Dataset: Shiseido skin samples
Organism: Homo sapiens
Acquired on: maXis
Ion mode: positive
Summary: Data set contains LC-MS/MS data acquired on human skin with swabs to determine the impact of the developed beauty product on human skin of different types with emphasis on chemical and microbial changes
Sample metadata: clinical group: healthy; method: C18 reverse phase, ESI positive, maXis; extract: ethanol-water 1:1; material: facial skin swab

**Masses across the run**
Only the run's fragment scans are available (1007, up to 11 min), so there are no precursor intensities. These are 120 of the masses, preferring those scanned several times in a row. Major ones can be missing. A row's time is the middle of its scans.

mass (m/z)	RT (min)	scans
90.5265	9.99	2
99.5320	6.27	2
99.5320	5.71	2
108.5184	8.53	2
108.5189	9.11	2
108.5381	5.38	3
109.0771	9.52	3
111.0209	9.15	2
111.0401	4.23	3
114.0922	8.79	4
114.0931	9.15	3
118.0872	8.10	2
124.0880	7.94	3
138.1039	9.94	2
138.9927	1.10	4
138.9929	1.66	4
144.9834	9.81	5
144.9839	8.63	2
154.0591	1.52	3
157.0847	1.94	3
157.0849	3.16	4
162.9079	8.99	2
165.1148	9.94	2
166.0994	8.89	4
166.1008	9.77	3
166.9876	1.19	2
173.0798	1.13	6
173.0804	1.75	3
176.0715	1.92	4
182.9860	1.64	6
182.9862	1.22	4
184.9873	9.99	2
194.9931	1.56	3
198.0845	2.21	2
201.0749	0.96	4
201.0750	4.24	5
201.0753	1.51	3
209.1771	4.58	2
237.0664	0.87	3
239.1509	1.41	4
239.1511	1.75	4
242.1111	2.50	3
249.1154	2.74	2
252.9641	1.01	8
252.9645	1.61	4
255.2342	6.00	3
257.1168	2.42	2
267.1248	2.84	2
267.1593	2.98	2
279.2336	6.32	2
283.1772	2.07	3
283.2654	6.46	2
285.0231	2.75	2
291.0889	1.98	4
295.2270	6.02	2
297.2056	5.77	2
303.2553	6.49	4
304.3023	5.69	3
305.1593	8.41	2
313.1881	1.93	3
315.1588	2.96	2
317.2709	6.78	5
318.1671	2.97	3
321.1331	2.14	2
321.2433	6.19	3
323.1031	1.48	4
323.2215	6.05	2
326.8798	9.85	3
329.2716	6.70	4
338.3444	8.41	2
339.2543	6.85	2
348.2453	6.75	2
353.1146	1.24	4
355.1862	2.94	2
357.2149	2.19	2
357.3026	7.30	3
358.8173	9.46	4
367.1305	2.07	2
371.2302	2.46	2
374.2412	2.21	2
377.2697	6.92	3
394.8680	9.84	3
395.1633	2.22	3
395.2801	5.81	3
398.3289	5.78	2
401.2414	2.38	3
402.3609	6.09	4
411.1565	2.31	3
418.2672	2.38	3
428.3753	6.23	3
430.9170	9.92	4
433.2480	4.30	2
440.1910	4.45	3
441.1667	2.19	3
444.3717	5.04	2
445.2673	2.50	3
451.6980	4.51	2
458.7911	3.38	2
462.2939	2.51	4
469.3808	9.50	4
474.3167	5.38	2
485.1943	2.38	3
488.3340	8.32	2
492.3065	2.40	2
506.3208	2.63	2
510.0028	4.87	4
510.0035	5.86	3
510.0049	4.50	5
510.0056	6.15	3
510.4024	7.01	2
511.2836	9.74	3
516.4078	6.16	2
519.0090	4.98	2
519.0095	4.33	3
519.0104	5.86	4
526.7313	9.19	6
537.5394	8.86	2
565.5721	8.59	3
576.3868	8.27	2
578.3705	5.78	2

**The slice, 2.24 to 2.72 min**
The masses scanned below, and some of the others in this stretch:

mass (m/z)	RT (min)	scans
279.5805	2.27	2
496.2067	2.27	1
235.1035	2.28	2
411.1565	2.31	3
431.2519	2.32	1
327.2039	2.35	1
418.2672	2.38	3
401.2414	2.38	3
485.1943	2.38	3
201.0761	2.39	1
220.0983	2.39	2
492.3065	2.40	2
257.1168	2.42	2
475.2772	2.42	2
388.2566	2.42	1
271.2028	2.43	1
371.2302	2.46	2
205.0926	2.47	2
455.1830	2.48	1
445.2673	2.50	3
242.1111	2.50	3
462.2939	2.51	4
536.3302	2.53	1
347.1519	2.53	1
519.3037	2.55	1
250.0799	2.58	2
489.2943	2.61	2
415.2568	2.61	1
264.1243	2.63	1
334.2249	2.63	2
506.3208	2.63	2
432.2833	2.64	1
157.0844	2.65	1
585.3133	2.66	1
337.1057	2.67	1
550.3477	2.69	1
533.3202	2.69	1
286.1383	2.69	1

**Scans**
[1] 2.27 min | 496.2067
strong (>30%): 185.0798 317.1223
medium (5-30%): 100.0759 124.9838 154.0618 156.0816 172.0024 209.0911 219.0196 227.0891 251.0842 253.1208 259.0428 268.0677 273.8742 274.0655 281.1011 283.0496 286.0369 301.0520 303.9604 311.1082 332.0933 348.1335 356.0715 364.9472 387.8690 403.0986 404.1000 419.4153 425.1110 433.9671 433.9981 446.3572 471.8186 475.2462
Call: Composition C20H34NO13+; not identified further. This scan alone may not settle the call.

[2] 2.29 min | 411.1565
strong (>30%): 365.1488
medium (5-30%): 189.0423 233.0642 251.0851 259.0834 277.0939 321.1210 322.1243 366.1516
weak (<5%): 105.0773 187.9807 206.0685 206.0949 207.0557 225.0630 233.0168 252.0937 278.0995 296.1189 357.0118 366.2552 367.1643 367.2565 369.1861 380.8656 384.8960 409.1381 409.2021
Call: Losses from the precursor: CH2O2 to 365.1488. Tentative formulas, best first: C15H27N2O11+, score 0.13. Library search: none.

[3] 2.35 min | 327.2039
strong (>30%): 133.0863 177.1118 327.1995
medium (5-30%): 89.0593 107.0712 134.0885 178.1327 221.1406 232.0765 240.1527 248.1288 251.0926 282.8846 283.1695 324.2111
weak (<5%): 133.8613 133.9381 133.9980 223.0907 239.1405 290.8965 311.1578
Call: [M+H]+ of C14H30O8; best candidate, uncertain: heptaethylene glycol, OCCOCCOCCOCCOCCOCCOCCO. Confidence 0.67. Class: Organooxygen compounds.
Peaks:
327.1995 = C14H31O8+ (precursor)
221.1406 = C10H21O5+ (loss of C4H10O3)
177.1118 = C8H17O4+ (loss of C6H14O4)
133.0863 = C6H13O3+ (loss of C8H18O5)
107.0712 = C4H11O3+
89.0593 = C4H9O2+
Candidates for C14H30O8 [M+H]+, with the chance of each:
heptaethylene glycol, OCCOCCOCCOCCOCCOCCOCCO, p=0.67
other, p=0.33

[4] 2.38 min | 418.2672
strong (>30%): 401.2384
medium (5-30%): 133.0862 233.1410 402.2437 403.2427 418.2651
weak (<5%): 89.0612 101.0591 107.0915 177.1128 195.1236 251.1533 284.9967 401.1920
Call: C17H40NO10+; most likely C17H36O10 as [M+NH4]+. No structure assigned. Confidence 0.84. Class: Glycerolipids.
Peaks:
418.2651 = C17H40NO10+ (precursor)
401.2384 = C17H37O10+ (loss of NH3)
133.0862 = C6H13O3+
Candidates for C17H36O10 [M+NH4]+, with the chance of each:
OCCOCCOCCOCCOCC(O)COCCOCCOCCO (in silico), p=0.06
OCCOCCOCCOCCOCCOCC(O)COCCOCCO (in silico), p=0.05
other, p=0.89

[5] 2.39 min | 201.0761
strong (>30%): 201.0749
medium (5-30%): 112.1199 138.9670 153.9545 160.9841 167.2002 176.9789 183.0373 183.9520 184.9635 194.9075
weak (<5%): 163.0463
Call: Likely inorganic or metal-containing ion. This scan alone may not settle the call. Confidence 0.66.

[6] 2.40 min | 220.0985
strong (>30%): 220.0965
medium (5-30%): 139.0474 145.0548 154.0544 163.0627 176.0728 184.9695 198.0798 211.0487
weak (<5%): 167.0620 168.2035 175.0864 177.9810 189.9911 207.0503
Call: Best ion formula, uncertain: C12H14NO3+. This scan alone may not settle the call.

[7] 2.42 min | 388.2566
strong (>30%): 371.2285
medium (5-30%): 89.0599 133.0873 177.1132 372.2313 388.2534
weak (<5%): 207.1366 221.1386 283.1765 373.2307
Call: Likely Octaethylene glycol, OCCOCCOCCOCCOCCOCCOCCOCCO (C16H34O9, [M+NH4]+). Confidence 0.89. Class: Organooxygen compounds.
Peaks:
388.2534 = C16H38NO9+ (precursor)
371.2285 = C16H35O9+ (loss of NH3)
283.1765 = C12H27O7+ from *OCCOCCOCCOCCOCCOCCO
177.1132 = C8H17O4+ from *CCOCCOCCOCCO
133.0873 = C6H13O3+ from *CCOCCOCCO
89.0599 = C4H9O2+ from *CCOCCO
Candidates for C16H34O9 [M+NH4]+, with the chance of each:
Octaethylene glycol, OCCOCCOCCOCCOCCOCCOCCOCCO, p=0.89
other, p=0.11

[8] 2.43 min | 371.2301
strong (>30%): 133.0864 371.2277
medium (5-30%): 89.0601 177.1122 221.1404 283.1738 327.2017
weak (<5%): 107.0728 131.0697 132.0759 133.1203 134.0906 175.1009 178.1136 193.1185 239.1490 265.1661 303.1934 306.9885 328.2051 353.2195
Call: Appears at about the same time as scan 7, and the two masses fit one molecule, C16H34O9, as [M+NH4]+ there and [M+H]+ here. Likely Octaethylene glycol, OCCOCCOCCOCCOCCOCCOCCOCCO (C16H34O9, [M+H]+). Confidence 0.85.
Peaks:
371.2277 = C16H35O9+ (precursor)
353.2195 = C16H33O8+ (loss of H2O)
327.2017 = C14H31O8+ (loss of C2H4O)
283.1738 = C12H27O7+ from *OCCOCCOCCOCCOCCOCCO
221.1404 = C10H21O5+ from *CCOCCOCCOCCOCCO
177.1122 = C8H17O4+ from *CCOCCOCCOCCO
133.0864 = C6H13O3+ from *CCOCCOCCO
131.0697 = C6H11O3+
89.0601 = C4H9O2+ from *CCOCCO
Candidates for C16H34O9 [M+H]+, with the chance of each:
Octaethylene glycol, OCCOCCOCCOCCOCCOCCOCCOCCO, p=0.85
other, p=0.15

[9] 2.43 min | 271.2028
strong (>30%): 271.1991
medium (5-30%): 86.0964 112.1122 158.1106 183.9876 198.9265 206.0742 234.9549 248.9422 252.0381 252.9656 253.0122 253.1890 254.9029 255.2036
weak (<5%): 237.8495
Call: Composition C14H27N2O3+; not identified further. This scan alone may not settle the call.

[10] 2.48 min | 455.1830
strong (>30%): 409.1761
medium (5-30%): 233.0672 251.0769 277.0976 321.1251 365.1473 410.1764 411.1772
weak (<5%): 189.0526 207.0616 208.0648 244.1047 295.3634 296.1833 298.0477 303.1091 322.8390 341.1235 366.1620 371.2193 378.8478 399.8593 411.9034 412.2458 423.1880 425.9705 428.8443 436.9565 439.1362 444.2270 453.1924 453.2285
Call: Likely metal adduct ion. Confidence 0.50.

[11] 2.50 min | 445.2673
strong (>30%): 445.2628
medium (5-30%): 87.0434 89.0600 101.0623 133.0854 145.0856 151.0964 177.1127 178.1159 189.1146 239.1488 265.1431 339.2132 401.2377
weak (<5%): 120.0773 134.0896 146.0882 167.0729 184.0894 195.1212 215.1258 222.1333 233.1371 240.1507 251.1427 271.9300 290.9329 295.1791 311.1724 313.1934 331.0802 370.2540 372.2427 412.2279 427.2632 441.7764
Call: Best ion formula, uncertain: C19H41O11+. Confidence 0.56.
Peaks:
445.2628 = C19H41O11+ (precursor)
401.2377 = C17H37O10+ (loss of C2H4O)
311.1724 = C13H27O8+ (loss of C6H14O3)
239.1488 = C10H23O6+
233.1371 = C11H21O5+
215.1258 = C11H19O4+
195.1212 = C8H19O5+
177.1127 = C8H17O4+
151.0964 = C6H15O4+
145.0856 = C7H13O3+
133.0854 = C6H13O3+
89.0600 = C4H9O2+
87.0434 = C4H7O2+
Candidates for C19H40O11 [M+H]+, with the chance of each:
OCCOCCOCCOCC(COCCOCCOCCO)OCCOCCO, p=0.32
OCCOCCOCCOCCOCCOCCOCCOCCOCCOCO, p=0.14
other, p=0.54

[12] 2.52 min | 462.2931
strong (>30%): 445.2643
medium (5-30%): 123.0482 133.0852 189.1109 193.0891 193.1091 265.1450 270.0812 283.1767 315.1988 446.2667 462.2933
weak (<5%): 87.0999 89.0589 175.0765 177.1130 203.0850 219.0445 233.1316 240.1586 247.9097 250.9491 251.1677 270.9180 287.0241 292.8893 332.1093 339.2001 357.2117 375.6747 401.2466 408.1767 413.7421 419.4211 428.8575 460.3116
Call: C19H44NO11+; most likely C19H40O11 as [M+NH4]+. No structure assigned. Confidence 0.91. Class: Glycerolipids. This scan alone may not settle the call.
Peaks:
462.2933 = C19H44NO11+ (precursor)
445.2643 = C19H41O11+ (loss of NH3)
283.1767 = C12H27O7+ (loss of C7H17NO4)
193.1091 = C8H17O5+
189.1109 = C9H17O4+
175.0765 = C11H11O2+
133.0852 = C6H13O3+
89.0589 = C4H9O2+

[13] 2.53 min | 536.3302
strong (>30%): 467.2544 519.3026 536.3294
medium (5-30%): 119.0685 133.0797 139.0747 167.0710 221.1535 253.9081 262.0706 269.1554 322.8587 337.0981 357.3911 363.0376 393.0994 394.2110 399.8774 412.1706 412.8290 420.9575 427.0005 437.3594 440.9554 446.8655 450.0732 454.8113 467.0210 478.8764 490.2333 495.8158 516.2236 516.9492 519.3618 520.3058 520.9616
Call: Losses from the precursor: NH3 to 519.3026. Small ions: 119.0685 C5H11O3+. No formula scored well. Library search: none.

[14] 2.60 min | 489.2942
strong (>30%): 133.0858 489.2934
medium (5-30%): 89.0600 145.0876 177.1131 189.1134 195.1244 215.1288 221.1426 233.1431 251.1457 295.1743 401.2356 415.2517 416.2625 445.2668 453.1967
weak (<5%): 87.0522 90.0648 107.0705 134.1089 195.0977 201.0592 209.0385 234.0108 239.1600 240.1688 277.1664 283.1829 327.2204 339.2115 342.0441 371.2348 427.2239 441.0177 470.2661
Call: C21H45O12+; most likely C21H44O12 as [M+H]+. No structure assigned. This scan alone may not settle the call. Confidence 0.87.
Peaks:
489.2934 = C21H45O12+ (precursor)
445.2668 = C19H41O11+ (loss of C2H4O)
415.2517 = C18H39O10+ (loss of C3H6O2)
401.2356 = C17H37O10+ (loss of C4H8O2)
327.2204 = C18H31O5+
295.1743 = C13H27O7+ (loss of C8H18O5)
251.1457 = C18H19O+
215.1288 = C11H19O4+
201.0592 = C5H13O8+
195.1244 = C8H19O5+
189.1134 = C9H17O4+
177.1131 = C8H17O4+
145.0876 = C7H13O3+
133.0858 = C6H13O3+
107.0705 = C4H11O3+
89.0600 = C4H9O2+

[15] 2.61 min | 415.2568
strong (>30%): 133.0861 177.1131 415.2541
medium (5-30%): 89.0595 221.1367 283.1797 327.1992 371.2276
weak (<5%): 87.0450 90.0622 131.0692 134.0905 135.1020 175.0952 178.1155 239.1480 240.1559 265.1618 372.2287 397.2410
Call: Putatively Nonaethylene glycol (C18H38O10, [M+H]+): OCCOCCOCCOCCOCCOCCOCCOCCOCCO. Belongs to Organic oxygen compounds / Organooxygen compounds.
Peaks:
415.2541 = C18H39O10+ (precursor)
397.2410 = C18H37O9+ (loss of H2O)
371.2276 = C16H35O9+ (loss of C2H4O)
327.1992 = C14H31O8+ from *OCCOCCOCCOCCOCCOCCOCCO
265.1618 = C12H25O6+ from *CCOCCOCCOCCOCCOCCO
239.1480 = C10H23O6+ from *OCCOCCOCCOCCOCCO
221.1367 = C10H21O5+ from *CCOCCOCCOCCOCCO
177.1131 = C8H17O4+ from *CCOCCOCCOCCO
175.0952 = C8H15O4+
133.0861 = C6H13O3+ from *CCOCCOCCO
131.0692 = C6H11O3+
89.0595 = C4H9O2+ from *CCOCCO
87.0450 = C4H7O2+

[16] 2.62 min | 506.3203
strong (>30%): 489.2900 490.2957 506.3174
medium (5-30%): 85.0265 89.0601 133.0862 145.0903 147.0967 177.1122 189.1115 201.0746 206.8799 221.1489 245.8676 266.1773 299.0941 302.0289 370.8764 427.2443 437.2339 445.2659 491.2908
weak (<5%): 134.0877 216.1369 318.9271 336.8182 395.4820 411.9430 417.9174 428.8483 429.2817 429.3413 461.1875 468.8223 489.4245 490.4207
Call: Comes out with scan 14, and together they fit one molecule, C21H44O12, as [M+H]+ there and [M+NH4]+ here. So this ion is probably C21H48NO12+.
Peaks:
506.3174 = C21H48NO12+ (precursor)
489.2900 = C21H45O12+ (loss of NH3)
445.2659 = C19H41O11+ (loss of C2H7NO)
266.1773 = C15H24NO3+
216.1369 = C14H18NO+
201.0746 = C9H13O5+
189.1115 = C9H17O4+
177.1122 = C8H17O4+
133.0862 = C6H13O3+
89.0601 = C4H9O2+
Candidates for C21H44O12 [M+NH4]+, with the chance of each:
OCCOCCOCCOCCOCCOCC(O)COCCOCCOCCOCCO (in silico), p=0.06
OCCOCCOCCOCCOCCOCCOCC(O)COCCOCCOCCO (in silico), p=0.05
other, p=0.89

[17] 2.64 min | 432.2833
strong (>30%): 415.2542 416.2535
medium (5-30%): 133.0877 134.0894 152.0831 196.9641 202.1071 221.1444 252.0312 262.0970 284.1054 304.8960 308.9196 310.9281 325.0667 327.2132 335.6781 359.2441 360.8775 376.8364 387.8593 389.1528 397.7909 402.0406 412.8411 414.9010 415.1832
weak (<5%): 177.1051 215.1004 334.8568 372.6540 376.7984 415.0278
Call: Elutes with scan 15, and together they fit one molecule, C18H38O10, as [M+H]+ there and [M+NH4]+ here. The ion is then C18H42NO10+.
Peaks:
416.2535 = C17H38NO10+ (loss of CH4)
415.2542 = C18H39O10+ (loss of NH3)
202.1071 = C9H16NO4+
133.0877 = C6H13O3+

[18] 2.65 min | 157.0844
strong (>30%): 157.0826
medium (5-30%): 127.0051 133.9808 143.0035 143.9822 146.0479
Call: Best ion formula, uncertain: C6H14NaO3+. This scan alone may not settle the call.

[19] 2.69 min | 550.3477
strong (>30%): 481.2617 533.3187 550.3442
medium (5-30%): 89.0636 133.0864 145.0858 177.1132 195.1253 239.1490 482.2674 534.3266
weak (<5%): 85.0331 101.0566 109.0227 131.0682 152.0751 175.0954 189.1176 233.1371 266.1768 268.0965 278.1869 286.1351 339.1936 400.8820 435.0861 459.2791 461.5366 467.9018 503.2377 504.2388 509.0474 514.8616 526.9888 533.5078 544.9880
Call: C23H52NO13+; most likely C23H48O13 as [M+NH4]+. No structure assigned. Confidence 0.84.
Peaks:
550.3442 = C23H52NO13+ (precursor)
533.3187 = C23H49O13+ (loss of NH3)
239.1490 = C10H23O6+
177.1132 = C8H17O4+
145.0858 = C7H13O3+
133.0864 = C6H13O3+
Candidates for C23H48O13 [M+NH4]+, with the chance of each:
OCCOCCOCCOCCOCCOCC(O)COCCOCCOCCOCCOCCO (in silico), p=0.09
OCCOCCOCCOCCOCCOCCOCC(O)COCCOCCOCCOCCO (in silico), p=0.04
other, p=0.87

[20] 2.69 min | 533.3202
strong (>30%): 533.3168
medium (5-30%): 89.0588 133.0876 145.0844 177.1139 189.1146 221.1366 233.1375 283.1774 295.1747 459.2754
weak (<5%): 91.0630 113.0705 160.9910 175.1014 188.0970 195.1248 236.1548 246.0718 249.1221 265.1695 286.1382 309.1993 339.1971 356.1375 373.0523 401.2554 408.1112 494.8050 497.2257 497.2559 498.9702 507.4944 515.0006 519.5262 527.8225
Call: Comes out with scan 19, and the two masses fit one molecule, C23H48O13, as [M+NH4]+ there and [M+H]+ here. That would make the ion C23H49O13+.
Peaks:
533.3168 = C23H49O13+ (precursor)
459.2754 = C20H43O11+ (loss of C3H6O2)
401.2554 = C21H37O7+
295.1747 = C13H27O7+
283.1774 = C12H27O7+
233.1375 = C11H21O5+
221.1366 = C10H21O5+
195.1248 = C8H19O5+
189.1146 = C9H17O4+
177.1139 = C8H17O4+
145.0844 = C7H13O3+
133.0876 = C6H13O3+
89.0588 = C4H9O2+

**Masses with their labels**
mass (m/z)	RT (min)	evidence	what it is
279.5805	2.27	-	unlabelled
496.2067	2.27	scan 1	probably C20H34NO13+
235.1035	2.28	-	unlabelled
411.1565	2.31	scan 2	unlabelled
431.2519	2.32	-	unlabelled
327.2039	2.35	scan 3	tentatively heptaethylene glycol, C14H30O8 [M+H]+, usually a lab contaminant
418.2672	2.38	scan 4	probably C17H36O10 [M+NH4]+, in a PEG-type series, so probably a contaminant
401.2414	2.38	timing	probably [M+H]+ of the molecule that gives 418.2672 (C17H36O10), in a PEG-type series, so probably a contaminant
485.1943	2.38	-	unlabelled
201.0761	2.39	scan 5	probably an inorganic or metal-containing ion
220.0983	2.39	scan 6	tentatively C12H14NO3+, in a PEG-type series, so probably a contaminant
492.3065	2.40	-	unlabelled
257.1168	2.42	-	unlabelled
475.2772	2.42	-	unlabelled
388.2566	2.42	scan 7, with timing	probably [M+NH4]+ of the molecule that gives 371.2302 (likely Octaethylene glycol), usually a lab contaminant
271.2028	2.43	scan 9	probably C14H27N2O3+
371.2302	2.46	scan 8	likely Octaethylene glycol, C16H34O9 [M+H]+, usually a lab contaminant
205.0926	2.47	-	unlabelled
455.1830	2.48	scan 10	probably a metal adduct ion
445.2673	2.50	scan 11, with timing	probably [M+H]+ of the molecule that gives 462.2939 (C19H40O11), in a PEG-type series, so probably a contaminant
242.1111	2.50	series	likely a PEG-type polymer or detergent, in a series with steps of C2H4O
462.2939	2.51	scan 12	probably C19H40O11 [M+NH4]+, in a PEG-type series, so probably a contaminant
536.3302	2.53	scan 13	unlabelled
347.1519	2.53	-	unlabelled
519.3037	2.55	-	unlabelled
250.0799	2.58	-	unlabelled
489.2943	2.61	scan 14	probably C21H44O12 [M+H]+, in a PEG-type series, so probably a contaminant
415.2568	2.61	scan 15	putatively Nonaethylene glycol, C18H38O10 [M+H]+, usually a lab contaminant
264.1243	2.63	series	likely a PEG-type polymer or detergent, in a series with steps of C2H4O
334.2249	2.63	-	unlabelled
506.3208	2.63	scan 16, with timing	probably [M+NH4]+ of the molecule that gives 489.2943 (C21H44O12), in a PEG-type series, so probably a contaminant
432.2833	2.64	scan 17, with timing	probably [M+NH4]+ of the molecule that gives 415.2568 (putatively Nonaethylene glycol), usually a lab contaminant
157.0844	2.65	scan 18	tentatively C6H14NaO3+
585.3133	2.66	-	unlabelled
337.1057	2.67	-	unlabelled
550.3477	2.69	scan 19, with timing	probably [M+NH4]+ of the molecule that gives 533.3202 (C23H48O13), in a PEG-type series, so probably a contaminant
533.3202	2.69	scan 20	probably C23H48O13 [M+H]+, in a PEG-type series, so probably a contaminant
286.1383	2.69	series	likely a PEG-type polymer or detergent, in a series with steps of C2H4O

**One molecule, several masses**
- At 2.38 min, 2 masses probably come from one molecule, C17H36O10, in a PEG-type series, so probably a contaminant: 418.2672 [M+NH4]+ and 401.2414 [M+H]+.
- At 2.46 min, 2 masses probably come from one molecule, likely Octaethylene glycol (C16H34O9), usually a lab contaminant: 371.2302 [M+H]+ and 388.2566 [M+NH4]+.
- At 2.51 min, 2 masses probably come from one molecule, C19H40O11, in a PEG-type series, so probably a contaminant: 462.2939 [M+NH4]+ and 445.2673 [M+H]+.
- At 2.61 min, 2 masses probably come from one molecule, C21H44O12, in a PEG-type series, so probably a contaminant: 489.2943 [M+H]+ and 506.3208 [M+NH4]+.
- At 2.61 min, 2 masses probably come from one molecule, putatively Nonaethylene glycol (C18H38O10), usually a lab contaminant: 415.2568 [M+H]+ and 432.2833 [M+NH4]+.
- At 2.69 min, 2 masses probably come from one molecule, C23H48O13, in a PEG-type series, so probably a contaminant: 533.3202 [M+H]+ and 550.3477 [M+NH4]+.